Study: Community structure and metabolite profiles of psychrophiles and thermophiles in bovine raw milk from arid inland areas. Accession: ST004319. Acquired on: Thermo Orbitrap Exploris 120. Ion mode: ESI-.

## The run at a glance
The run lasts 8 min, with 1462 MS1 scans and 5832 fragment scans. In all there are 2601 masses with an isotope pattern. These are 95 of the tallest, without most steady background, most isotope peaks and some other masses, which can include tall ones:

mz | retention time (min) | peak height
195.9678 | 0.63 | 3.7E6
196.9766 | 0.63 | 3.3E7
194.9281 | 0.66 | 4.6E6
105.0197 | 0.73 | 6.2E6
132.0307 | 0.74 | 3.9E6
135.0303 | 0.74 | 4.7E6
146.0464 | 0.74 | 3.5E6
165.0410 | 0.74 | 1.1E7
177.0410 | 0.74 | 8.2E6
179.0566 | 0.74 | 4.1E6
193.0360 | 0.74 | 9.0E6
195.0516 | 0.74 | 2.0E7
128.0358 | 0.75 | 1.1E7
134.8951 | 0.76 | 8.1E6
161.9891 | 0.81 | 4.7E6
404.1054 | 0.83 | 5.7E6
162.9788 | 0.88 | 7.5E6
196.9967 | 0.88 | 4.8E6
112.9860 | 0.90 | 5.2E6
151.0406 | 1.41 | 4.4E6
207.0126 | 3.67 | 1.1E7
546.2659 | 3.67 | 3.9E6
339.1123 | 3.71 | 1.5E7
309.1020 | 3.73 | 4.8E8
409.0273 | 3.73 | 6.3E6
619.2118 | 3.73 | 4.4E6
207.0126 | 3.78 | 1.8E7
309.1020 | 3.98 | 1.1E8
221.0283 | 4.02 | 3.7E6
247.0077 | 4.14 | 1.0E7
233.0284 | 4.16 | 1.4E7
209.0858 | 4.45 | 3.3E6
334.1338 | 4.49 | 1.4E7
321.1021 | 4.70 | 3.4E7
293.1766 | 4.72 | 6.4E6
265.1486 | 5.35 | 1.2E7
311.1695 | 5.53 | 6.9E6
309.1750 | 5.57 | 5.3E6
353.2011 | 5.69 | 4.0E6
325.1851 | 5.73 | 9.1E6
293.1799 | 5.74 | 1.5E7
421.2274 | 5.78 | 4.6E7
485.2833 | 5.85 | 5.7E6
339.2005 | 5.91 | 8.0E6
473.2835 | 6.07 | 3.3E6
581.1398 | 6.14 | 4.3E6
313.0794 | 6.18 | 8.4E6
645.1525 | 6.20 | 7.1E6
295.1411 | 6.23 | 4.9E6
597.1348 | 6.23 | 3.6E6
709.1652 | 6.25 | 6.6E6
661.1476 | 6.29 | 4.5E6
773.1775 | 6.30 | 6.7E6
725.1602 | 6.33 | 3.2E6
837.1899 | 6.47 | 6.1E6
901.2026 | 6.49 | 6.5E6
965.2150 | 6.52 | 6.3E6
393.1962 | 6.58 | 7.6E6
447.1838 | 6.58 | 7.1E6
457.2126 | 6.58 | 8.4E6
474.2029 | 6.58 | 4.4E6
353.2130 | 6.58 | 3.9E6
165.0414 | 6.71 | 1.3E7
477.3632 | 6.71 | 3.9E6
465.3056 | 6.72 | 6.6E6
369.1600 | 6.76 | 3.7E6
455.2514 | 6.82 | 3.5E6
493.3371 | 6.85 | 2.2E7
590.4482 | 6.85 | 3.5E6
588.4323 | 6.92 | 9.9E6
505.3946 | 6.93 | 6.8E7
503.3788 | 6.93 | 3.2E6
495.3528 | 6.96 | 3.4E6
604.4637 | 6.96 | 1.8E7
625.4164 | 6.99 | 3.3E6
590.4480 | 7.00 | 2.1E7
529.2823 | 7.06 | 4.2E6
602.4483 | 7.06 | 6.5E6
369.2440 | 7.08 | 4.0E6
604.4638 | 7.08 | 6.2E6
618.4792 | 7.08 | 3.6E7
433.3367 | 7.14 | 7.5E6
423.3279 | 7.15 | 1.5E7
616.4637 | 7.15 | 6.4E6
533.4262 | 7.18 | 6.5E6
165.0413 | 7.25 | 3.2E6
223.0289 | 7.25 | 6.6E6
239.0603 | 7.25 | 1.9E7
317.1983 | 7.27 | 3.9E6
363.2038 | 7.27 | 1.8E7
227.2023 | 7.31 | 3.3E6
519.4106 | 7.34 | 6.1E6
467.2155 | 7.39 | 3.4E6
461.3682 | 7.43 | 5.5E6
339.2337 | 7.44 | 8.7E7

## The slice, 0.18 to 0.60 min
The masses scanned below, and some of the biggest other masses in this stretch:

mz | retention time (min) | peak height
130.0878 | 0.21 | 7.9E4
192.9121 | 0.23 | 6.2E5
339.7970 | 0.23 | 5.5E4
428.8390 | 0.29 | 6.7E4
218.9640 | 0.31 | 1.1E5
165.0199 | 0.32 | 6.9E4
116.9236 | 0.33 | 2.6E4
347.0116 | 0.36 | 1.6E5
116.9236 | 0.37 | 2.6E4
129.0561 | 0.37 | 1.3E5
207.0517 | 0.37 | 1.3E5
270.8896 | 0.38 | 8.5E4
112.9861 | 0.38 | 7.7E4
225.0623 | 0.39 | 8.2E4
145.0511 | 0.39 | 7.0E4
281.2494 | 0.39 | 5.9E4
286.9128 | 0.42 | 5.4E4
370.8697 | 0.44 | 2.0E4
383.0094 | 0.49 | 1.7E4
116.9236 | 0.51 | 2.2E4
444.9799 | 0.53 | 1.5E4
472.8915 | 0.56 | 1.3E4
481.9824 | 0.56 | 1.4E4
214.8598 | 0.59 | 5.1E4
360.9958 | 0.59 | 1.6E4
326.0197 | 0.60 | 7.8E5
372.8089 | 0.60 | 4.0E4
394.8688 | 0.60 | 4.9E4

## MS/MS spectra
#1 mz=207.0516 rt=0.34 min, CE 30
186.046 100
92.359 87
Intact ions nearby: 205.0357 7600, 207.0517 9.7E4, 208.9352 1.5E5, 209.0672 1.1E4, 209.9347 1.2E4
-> Ion formula C7H11O7-; adduct and structure open. This scan alone may not settle the call. Much of the strong signal is not assigned to this ion.

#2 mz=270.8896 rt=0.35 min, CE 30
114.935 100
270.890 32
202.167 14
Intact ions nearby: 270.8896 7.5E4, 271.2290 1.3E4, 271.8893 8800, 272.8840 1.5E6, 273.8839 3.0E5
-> Likely inorganic or metal-containing ion. This scan alone may not settle the call.

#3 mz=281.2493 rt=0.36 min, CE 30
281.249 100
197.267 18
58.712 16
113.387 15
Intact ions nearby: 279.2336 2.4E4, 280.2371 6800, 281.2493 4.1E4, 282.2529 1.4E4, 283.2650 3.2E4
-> Ion formula C18H33O2-; adduct and structure open. This scan alone may not settle the call.

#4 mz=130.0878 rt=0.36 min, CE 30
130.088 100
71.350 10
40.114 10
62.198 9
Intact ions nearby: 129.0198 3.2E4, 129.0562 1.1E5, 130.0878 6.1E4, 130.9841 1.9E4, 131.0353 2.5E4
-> Ion formula C6H12NO2-; adduct and structure open. This scan alone may not settle the call.

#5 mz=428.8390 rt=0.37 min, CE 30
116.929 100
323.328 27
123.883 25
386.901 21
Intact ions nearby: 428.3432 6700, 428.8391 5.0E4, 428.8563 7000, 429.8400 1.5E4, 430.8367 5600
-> Likely inorganic or metal-containing ion.

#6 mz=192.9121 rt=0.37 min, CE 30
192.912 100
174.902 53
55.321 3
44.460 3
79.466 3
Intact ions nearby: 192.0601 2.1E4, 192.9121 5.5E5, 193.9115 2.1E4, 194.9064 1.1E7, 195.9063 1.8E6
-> Likely inorganic or metal-containing ion. This scan alone may not settle the call.

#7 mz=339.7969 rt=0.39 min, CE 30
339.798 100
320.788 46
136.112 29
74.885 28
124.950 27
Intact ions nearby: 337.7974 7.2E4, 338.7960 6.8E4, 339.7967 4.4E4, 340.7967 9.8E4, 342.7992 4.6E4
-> Likely inorganic or metal-containing ion.

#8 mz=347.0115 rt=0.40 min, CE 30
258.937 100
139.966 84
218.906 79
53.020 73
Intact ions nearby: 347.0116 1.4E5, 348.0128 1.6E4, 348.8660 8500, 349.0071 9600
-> Likely inorganic or metal-containing ion.

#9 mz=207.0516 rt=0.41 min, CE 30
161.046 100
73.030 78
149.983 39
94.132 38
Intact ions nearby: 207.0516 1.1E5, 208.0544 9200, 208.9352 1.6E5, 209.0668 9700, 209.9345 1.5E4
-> Ion formula C7H11O7-; adduct and structure open.
Fragment ions:
  m/z 161.046 C6H9O5- (CH2O2 lost)
  m/z 73.030 C3H5O2-

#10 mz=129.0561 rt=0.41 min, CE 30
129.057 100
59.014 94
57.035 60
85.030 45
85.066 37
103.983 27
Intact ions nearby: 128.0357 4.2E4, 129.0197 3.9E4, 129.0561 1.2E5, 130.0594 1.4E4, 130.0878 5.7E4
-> Ion formula C6H9O3-; adduct and structure open.
Fragment ions:
  m/z 129.057 C6H9O3- (precursor)
  m/z 85.066 C5H9O- (CO2 lost)
  m/z 85.030 C4H5O2- (C2H4O lost)
  m/z 59.014 C2H3O2- (C4H6O lost)
  m/z 57.035 C3H5O- (C3H4O2 lost)

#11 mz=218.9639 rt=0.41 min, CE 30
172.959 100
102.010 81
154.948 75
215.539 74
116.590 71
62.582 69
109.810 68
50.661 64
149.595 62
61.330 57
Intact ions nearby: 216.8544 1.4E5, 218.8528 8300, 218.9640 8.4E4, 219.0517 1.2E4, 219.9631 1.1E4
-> Tentative composition C3H7O7S2-. Much of the strong signal is not assigned to this ion.

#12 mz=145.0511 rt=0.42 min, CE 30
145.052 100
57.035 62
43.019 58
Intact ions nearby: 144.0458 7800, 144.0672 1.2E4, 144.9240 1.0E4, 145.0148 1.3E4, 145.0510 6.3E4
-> Ion formula C6H9O4-; adduct and structure open.
Fragment ions:
  m/z 145.052 C6H9O4- (precursor)
  m/z 57.035 C3H5O- (C3H4O3 lost)
  m/z 43.019 C2H3O-

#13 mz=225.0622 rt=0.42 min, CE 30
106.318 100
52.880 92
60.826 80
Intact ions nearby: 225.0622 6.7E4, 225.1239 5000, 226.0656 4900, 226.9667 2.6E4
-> Ion formula C7H13O8-; adduct and structure open. This scan alone may not settle the call. Much of the strong signal is not assigned to this ion.

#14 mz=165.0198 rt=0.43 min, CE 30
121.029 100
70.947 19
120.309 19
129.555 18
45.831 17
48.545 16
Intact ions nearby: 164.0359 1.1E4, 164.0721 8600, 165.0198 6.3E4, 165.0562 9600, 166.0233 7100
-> Ion C8H5O4-, likely [M-H]- of C8H6O4; structure open. This scan alone may not settle the call.
Fragment ions:
  m/z 121.029 C7H5O2- (CO2 lost)

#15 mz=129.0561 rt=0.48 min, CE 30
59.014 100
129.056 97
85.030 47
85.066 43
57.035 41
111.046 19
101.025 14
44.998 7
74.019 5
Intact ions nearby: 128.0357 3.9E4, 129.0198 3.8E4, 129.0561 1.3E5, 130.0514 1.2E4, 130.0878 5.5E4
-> Ion formula C6H9O3-; adduct and structure open.
Fragment ions:
  m/z 129.056 C6H9O3- (precursor)
  m/z 111.046 C6H7O2- (H2O lost)
  m/z 101.025 C4H5O3- (C2H4 lost)
  m/z 85.066 C5H9O- (CO2 lost)
  m/z 85.030 C4H5O2- (C2H4O lost)
  m/z 59.014 C2H3O2- (C4H6O lost)
  m/z 57.035 C3H5O- (C3H4O2 lost)
  m/z 44.998 CHO2- (C5H8O lost)

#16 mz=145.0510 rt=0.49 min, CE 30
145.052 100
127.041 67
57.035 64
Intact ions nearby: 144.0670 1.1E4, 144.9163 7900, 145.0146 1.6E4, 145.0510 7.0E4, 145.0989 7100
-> Ion formula C6H9O4-; adduct and structure open.
Fragment ions:
  m/z 145.052 C6H9O4- (precursor)
  m/z 127.041 C6H7O3- (H2O lost)
  m/z 57.035 C3H5O- (C3H4O3 lost)

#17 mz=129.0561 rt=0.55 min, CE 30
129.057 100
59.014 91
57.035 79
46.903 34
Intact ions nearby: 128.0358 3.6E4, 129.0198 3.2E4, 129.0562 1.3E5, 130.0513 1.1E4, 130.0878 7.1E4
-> Ion formula C6H9O3-; adduct and structure open.
Fragment ions:
  m/z 129.057 C6H9O3- (precursor)
  m/z 59.014 C2H3O2- (C4H6O lost)
  m/z 57.035 C3H5O- (C3H4O2 lost)

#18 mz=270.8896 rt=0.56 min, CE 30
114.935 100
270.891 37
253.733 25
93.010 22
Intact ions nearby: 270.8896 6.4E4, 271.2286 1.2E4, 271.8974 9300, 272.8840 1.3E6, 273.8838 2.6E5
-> Likely inorganic or metal-containing ion. This scan alone may not settle the call.

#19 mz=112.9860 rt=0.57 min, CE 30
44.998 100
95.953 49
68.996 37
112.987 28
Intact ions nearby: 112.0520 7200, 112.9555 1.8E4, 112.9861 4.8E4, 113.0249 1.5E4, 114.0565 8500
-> Ion formula C2F3O2-; adduct and structure open. Much of the strong signal is not assigned to this ion.

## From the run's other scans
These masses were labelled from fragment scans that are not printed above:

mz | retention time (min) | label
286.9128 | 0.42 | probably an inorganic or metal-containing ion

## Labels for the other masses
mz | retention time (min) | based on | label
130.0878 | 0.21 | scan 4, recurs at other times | probably C6H12NO2- (perhaps background, or a peak's tail)
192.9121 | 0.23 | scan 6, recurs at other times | probably an inorganic or metal-containing ion (perhaps background, or a peak's tail)
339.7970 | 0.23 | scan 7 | probably an inorganic or metal-containing ion
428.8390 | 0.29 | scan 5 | probably an inorganic or metal-containing ion
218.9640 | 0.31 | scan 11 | tentatively C3H7O7S2- (the spectrum may be mixed)
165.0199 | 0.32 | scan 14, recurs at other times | probably C8H6O4 [M-H]- (perhaps background, or a peak's tail)
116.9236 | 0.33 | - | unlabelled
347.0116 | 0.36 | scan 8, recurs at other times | probably an inorganic or metal-containing ion (perhaps background, or a peak's tail)
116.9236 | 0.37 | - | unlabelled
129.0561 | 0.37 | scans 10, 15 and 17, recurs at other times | C6H9O3- (perhaps background, or a peak's tail)
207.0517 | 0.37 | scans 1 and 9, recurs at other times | probably C7H11O7- (the spectrum may be mixed) (perhaps background, or a peak's tail)
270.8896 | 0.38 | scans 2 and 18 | probably an inorganic or metal-containing ion
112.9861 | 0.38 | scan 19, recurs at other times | probably C2F3O2- (the spectrum may be mixed) (perhaps background, or a peak's tail)
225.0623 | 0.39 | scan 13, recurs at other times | probably C7H13O8- (the spectrum may be mixed) (perhaps background, or a peak's tail)
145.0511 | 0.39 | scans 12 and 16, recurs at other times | C6H9O4- (perhaps background, or a peak's tail)
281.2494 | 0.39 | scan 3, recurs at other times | probably C18H33O2- (perhaps background, or a peak's tail)
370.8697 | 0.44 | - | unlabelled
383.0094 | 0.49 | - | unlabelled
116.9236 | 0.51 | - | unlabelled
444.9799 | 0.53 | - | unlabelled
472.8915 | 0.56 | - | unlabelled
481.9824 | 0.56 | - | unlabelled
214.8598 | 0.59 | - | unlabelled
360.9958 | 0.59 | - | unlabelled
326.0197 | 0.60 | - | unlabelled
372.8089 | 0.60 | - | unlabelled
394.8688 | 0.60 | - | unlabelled